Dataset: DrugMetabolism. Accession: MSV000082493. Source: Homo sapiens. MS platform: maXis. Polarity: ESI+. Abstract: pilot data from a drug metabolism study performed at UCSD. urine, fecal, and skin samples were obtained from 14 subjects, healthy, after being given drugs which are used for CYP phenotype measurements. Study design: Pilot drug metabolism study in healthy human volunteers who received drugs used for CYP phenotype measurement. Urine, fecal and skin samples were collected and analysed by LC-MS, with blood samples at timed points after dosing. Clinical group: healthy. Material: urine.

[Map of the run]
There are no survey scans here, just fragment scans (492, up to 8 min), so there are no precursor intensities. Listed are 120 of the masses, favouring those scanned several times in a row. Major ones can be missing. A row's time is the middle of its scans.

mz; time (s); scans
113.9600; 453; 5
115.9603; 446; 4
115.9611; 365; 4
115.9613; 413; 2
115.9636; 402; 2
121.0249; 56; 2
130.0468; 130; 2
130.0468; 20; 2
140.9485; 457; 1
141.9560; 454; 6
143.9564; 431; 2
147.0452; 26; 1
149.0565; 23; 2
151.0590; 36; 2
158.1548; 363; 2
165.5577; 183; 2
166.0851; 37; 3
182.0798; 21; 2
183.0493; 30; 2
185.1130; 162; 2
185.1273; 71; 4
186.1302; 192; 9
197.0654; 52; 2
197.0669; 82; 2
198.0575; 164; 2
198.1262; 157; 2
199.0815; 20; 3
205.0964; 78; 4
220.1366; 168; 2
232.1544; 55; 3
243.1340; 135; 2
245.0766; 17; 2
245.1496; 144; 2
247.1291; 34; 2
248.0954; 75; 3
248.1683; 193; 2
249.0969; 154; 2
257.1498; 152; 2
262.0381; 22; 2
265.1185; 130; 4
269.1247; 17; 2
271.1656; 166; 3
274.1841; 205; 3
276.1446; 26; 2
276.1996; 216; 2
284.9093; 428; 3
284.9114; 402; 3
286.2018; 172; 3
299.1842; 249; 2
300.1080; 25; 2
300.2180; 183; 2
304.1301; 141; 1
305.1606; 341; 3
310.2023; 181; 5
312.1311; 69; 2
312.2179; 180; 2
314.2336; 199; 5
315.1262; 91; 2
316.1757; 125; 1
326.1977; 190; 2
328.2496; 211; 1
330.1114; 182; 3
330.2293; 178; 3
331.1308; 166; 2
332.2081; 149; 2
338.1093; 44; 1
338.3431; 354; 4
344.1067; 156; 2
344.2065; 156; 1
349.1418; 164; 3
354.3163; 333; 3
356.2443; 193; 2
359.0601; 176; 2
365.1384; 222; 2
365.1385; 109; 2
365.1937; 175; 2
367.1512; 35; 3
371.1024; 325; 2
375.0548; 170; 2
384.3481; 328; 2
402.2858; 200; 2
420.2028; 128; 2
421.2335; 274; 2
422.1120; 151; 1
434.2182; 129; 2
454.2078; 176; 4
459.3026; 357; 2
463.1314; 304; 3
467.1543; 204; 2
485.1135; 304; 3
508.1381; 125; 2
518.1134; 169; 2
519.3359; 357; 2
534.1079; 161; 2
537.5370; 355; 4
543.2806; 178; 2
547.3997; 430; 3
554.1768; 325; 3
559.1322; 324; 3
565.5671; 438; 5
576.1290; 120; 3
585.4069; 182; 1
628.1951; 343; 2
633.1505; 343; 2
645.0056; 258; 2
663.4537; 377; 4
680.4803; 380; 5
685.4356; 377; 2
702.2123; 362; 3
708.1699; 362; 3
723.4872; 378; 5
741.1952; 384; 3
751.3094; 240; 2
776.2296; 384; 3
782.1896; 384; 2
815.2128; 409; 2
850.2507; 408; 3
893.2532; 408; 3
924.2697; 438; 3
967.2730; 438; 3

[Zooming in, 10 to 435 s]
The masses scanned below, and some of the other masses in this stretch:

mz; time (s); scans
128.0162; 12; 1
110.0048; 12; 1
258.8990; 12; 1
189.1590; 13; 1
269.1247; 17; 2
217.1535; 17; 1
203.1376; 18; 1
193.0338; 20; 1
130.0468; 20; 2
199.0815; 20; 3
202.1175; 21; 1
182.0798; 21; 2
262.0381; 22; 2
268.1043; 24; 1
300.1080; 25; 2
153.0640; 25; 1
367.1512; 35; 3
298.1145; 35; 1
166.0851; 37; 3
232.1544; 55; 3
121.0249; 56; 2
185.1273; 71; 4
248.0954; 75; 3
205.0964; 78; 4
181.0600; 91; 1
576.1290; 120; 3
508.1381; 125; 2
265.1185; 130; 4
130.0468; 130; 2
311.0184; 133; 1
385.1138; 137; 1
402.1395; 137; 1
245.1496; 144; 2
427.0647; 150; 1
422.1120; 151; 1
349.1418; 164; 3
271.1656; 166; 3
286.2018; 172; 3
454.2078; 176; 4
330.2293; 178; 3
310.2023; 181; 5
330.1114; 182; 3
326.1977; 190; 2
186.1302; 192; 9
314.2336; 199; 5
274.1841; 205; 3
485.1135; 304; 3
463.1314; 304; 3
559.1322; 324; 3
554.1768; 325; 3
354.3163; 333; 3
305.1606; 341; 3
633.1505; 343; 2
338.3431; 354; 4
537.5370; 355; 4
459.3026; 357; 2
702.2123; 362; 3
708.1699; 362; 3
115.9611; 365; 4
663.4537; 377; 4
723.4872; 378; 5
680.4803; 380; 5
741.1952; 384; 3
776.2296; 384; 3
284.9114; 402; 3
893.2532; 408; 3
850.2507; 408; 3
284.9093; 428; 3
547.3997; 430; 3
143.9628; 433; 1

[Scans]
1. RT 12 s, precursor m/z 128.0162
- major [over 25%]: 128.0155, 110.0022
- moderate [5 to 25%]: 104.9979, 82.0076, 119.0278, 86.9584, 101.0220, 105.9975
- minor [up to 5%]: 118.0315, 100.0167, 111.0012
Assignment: The ion is C5H6NOS+. A better scan would help confirm this.

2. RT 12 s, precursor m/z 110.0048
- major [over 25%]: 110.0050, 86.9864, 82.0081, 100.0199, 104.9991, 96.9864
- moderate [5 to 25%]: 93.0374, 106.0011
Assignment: Ion formula probably C5H4NS+. This ion alone may not settle the call. Some main peaks are unassigned, so the spectrum may be mixed.

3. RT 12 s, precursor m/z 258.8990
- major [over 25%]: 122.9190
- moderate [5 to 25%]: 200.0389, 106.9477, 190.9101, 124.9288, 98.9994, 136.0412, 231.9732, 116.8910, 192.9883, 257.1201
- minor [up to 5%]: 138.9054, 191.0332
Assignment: Reads as inorganic or metal-containing ion. A better scan would help confirm this. Confidence 0.78.

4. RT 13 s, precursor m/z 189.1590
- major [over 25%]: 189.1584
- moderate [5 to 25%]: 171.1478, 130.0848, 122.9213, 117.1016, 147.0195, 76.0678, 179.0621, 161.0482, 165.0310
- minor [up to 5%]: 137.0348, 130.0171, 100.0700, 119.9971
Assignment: Ion formula probably C9H21N2O2+.

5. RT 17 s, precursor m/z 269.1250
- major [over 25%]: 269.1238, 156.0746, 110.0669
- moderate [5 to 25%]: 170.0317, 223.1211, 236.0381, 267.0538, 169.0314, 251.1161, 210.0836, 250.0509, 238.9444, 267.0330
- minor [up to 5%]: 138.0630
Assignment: Tentatively N-Acetyl-L-carnosine, CC(=O)NCCC(=O)NC(Cc1cnc[nH]1)C(=O)O or a related isomer (C11H16N4O4, [M+H]+). A better scan would help confirm this. Confidence 0.52.
Fragment ions: 156.0746 C6H10N3O2+; 269.1238 C11H17N4O4+ (precursor)
Possible structures for C11H16N4O4 [M+H]+ (probability): N-Acetyl-L-carnosine, CC(=O)NCCC(=O)NC(Cc1cnc[nH]1)C(=O)O, p=0.17; Hydroxyprolyl-Histidine, O=C(O)C(Cc1cnc[nH]1)NC(=O)C1CC(O)CN1, p=0.13; NCC(=O)CCC(=O)NC(Cc1cnc[nH]1)C(=O)O (in silico), p=0.04; none of these, p=0.66

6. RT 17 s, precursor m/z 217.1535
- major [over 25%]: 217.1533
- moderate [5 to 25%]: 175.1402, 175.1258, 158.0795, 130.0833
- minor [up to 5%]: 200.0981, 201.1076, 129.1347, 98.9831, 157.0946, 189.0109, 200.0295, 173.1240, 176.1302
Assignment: Losses from the precursor: C3H9N to 158.0795.

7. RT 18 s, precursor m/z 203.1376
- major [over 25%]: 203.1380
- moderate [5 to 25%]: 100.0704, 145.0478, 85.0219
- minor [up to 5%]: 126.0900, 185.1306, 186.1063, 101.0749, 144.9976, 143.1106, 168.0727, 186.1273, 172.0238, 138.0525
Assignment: C9H19N2O3+; most likely C9H18N2O3 as [M+H]+. No structure assigned.

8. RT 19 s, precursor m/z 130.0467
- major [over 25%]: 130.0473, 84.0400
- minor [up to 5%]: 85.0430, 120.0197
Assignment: The ion is C3H9NNaO3+. A better scan would help confirm this. Confidence 0.94.
Fragment ions: 84.0400 C2H7NNaO+ (loss of CH2O2); 130.0473 C3H9NNaO3+ (precursor)

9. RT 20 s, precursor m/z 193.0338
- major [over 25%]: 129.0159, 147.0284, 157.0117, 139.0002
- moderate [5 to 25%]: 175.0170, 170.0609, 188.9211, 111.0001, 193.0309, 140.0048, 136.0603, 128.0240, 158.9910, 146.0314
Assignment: The ion is C6H9O7+. A better scan would help confirm this. Some main peaks are unassigned, so the spectrum may be mixed.

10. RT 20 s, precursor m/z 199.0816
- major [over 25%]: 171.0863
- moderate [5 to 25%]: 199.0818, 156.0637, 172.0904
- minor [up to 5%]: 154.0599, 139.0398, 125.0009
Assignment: C7H11N4O3+; most likely C7H10N4O3 as [M+H]+. No structure assigned. Confidence 0.95.
Fragment ions: 154.0599 C6H8N3O2+ (loss of CH3NO); 171.0863 C6H11N4O2+ (loss of CO); 199.0818 C7H11N4O3+ (precursor)

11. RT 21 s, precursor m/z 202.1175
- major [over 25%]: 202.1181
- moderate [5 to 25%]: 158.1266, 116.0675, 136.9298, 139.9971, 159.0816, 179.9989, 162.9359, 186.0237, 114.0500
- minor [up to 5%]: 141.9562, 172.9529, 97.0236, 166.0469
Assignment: Losses from the precursor: CO2 to 158.1266. Small ions: 158.1266 C7H16N3O+.

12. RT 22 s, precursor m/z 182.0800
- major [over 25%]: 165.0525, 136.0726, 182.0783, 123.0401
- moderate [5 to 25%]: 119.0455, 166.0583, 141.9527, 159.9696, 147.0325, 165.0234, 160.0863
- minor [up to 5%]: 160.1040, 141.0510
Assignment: The ion is C9H12NO3+. A better scan would help confirm this.

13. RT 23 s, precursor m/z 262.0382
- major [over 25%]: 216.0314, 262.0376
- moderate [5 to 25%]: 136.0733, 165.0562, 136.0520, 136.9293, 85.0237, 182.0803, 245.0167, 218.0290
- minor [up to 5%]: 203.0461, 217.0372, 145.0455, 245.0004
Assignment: [M+H]+ of C9H11NO6S, probably tyrosine O-sulfate, NC(Cc1ccc(OS(=O)(=O)O)cc1)C(=O)O. Confidence 0.70. Class: Carboxylic acids and derivatives.
Fragment ions: 182.0803 C9H12NO3+ from *Oc1ccc(CC(N)C(=O)O)cc1; 216.0314 C8H10NO4S+ (loss of CH2O2); 262.0376 C9H12NO6S+ (precursor)
Possible structures for C9H11NO6S [M+H]+ (probability): tyrosine O-sulfate, NC(Cc1ccc(OS(=O)(=O)O)cc1)C(=O)O, p=0.70; none of these, p=0.30

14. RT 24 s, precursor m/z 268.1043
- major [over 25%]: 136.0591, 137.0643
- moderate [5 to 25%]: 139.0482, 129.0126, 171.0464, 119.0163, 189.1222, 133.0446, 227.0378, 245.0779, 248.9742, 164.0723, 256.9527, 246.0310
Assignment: Tentatively Adenosine, Nc1ncnc2c1ncn2C1OC(CO)C(O)C1O or a related isomer (C10H13N5O4, [M+H]+). A better scan would help confirm this. Confidence 0.61.
Fragment ions: 136.0591 C4H10NO4+
Possible structures for C10H13N5O4 [M+H]+ (probability): Adenosine, Nc1ncnc2c1ncn2C1OC(CO)C(O)C1O, p=0.30; none of these, p=0.70

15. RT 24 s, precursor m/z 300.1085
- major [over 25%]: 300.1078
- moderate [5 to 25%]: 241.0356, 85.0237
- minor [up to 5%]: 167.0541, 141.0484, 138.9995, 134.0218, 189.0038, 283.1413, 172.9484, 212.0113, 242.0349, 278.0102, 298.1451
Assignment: Ion formula probably C13H18NO7+. A better scan would help confirm this.

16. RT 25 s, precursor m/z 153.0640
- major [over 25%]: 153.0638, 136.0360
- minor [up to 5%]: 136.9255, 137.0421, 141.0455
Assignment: Ion formula probably C7H9N2O2+. A better scan would help confirm this.

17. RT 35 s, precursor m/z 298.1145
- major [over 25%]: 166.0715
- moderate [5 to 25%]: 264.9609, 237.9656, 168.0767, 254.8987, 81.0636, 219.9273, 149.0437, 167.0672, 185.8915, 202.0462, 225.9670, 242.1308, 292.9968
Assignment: The ion is C11H16N5O5+. Confidence 0.94. Class: Purine nucleosides.
Fragment ions: 166.0715 C6H8N5O+; 167.0672 C4H11N2O5+; 202.0462 C6H8N3O5+ (loss of C5H8N2)

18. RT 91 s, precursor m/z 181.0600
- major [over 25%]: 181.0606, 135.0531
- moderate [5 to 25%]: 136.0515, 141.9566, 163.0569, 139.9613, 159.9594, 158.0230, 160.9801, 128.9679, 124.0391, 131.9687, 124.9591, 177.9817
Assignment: C8H9N2O3+; most likely C8H8N2O3 as [M+H]+. No structure assigned.

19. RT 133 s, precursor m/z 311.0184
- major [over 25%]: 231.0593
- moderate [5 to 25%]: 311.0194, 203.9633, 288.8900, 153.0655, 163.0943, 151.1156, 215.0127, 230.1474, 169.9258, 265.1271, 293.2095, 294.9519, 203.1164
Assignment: The ion is C11H12NaO7S+. This ion alone may not settle the call. Confidence 0.95.
Fragment ions: 215.0127 C10H8NaO2S+ (loss of CH4O5); 231.0593 C11H12NaO4+ (loss of SO3); 311.0194 C11H12NaO7S+ (precursor)

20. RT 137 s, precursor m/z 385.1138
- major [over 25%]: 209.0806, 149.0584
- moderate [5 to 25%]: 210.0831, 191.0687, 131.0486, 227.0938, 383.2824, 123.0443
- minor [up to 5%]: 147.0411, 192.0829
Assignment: The ion is C17H21O10+. Confidence 0.99.
Fragment ions: 123.0443 C7H7O2+; 131.0486 C9H7O+; 149.0584 C9H9O2+; 191.0687 C11H11O3+; 209.0806 C11H13O4+

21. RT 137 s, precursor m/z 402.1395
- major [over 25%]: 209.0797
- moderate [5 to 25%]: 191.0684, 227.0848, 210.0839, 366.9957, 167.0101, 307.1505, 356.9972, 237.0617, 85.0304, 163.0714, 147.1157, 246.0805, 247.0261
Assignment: Ion formula probably C17H24NO10+. Confidence 0.52.
Fragment ions: 147.1157 C11H15+; 191.0684 C11H11O3+; 209.0797 C11H13O4+; 246.0805 C6H16NO9+

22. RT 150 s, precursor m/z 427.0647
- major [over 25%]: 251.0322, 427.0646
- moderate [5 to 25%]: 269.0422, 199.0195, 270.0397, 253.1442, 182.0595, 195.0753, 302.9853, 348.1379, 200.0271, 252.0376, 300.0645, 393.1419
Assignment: C19H16NaO10+; most likely C19H16O10 as [M+Na]+. No structure assigned. Confidence 0.92.
Fragment ions: 195.0753 C12H12NaO+; 199.0195 C6H8NaO6+; 427.0646 C19H16NaO10+ (precursor)
Possible structures for C19H16O10 [M+Na]+ (probability): urolithin A 8-O-glucuronide, O=C(O)C1OC(Oc2ccc3c(c2)c(=O)oc2cc(O)ccc23)C(O)C(O)C1O, p=0.06; O=C(O)C1OC(Oc2ccc3c(c2)oc(=O)c2cc(O)ccc23)C(O)C(O)C1O, p=0.05; none of these, p=0.89

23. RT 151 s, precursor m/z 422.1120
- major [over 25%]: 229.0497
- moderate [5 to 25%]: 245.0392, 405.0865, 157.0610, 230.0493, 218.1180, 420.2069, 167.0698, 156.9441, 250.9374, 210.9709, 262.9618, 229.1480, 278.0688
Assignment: Appears at about the same time as scan 22, and the two masses fit one molecule, C19H16O10, as [M+Na]+ there and [M+NH4]+ here. That would make the ion C19H20NO10+.
Fragment ions: 167.0698 C9H11O3+; 218.1180 C13H16NO2+; 229.0497 C13H9O4+; 230.0493 C5H12NO9+

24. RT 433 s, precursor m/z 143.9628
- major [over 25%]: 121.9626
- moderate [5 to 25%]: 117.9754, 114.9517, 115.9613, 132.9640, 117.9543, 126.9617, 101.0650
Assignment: Reads as inorganic or metal-containing ion. Confidence 0.80.

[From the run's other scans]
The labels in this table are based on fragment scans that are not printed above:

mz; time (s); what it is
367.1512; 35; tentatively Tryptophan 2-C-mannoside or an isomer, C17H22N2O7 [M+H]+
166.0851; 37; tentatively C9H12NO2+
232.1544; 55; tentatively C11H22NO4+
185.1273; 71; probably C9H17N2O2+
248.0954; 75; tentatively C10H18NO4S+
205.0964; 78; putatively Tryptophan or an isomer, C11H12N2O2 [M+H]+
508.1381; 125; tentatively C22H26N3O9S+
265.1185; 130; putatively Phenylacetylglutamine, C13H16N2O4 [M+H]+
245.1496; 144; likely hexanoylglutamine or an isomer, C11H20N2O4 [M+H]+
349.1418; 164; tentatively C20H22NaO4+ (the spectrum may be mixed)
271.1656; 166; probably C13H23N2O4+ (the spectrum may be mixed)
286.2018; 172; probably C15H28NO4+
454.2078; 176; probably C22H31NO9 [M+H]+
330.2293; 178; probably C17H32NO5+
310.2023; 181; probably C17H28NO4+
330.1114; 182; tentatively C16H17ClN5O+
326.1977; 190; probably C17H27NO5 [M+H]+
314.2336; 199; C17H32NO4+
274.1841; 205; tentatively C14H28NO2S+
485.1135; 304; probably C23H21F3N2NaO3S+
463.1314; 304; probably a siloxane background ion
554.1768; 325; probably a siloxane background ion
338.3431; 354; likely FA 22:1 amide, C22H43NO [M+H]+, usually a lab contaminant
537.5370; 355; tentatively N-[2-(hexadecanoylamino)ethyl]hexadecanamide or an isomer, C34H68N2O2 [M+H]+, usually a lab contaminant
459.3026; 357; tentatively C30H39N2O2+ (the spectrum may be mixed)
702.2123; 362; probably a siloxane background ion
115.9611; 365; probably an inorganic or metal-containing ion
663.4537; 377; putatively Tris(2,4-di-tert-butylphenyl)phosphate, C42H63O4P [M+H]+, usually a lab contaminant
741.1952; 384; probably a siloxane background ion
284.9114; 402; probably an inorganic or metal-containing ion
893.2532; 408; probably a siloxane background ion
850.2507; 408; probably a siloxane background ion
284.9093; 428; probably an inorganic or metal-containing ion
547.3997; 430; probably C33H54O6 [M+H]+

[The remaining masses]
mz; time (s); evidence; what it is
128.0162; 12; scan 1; probably C5H6NOS+
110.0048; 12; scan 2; tentatively C5H4NS+ (the spectrum may be mixed)
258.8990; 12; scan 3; probably an inorganic or metal-containing ion
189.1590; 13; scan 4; tentatively C9H21N2O2+
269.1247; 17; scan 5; tentatively N-Acetyl-L-carnosine or an isomer, C11H16N4O4 [M+H]+
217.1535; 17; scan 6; unassigned
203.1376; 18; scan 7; probably C9H18N2O3 [M+H]+
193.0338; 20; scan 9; probably C6H9O7+ (the spectrum may be mixed)
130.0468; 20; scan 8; probably C3H9NNaO3+
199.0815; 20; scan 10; probably C7H10N4O3 [M+H]+
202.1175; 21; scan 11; unassigned
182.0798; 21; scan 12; probably C9H12NO3+
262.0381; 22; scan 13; likely tyrosine O-sulfate, C9H11NO6S [M+H]+
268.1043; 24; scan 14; tentatively Adenosine or an isomer, C10H13N5O4 [M+H]+
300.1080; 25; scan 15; tentatively C13H18NO7+
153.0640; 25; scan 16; tentatively C7H9N2O2+
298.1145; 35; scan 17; C11H16N5O5+
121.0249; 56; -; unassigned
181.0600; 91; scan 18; probably C8H8N2O3 [M+H]+
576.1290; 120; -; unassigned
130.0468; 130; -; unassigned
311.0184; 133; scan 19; probably C11H12NaO7S+
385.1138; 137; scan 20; C17H21O10+
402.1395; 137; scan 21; tentatively C17H24NO10+
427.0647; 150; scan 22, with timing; probably [M+Na]+ of the molecule that gives 422.1120 (C19H16O10)
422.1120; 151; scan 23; probably C19H16O10 [M+NH4]+
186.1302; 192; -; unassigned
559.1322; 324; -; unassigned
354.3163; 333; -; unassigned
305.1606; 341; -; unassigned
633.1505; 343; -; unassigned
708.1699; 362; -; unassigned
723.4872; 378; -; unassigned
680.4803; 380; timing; probably [M+NH4]+ of the molecule that gives 663.4537 (putatively Tris(2,4-di-tert-butylphenyl)phosphate), usually a lab contaminant
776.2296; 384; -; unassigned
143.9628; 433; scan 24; probably an inorganic or metal-containing ion

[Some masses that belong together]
- At 151 s, 2 masses probably come from one molecule, C19H16O10: 422.1120 [M+NH4]+ and 427.0647 [M+Na]+.
- At 377 s, 2 masses probably come from one molecule, putatively Tris(2,4-di-tert-butylphenyl)phosphate (C42H63O4P), usually a lab contaminant: 663.4537 [M+H]+ and 680.4803 [M+NH4]+.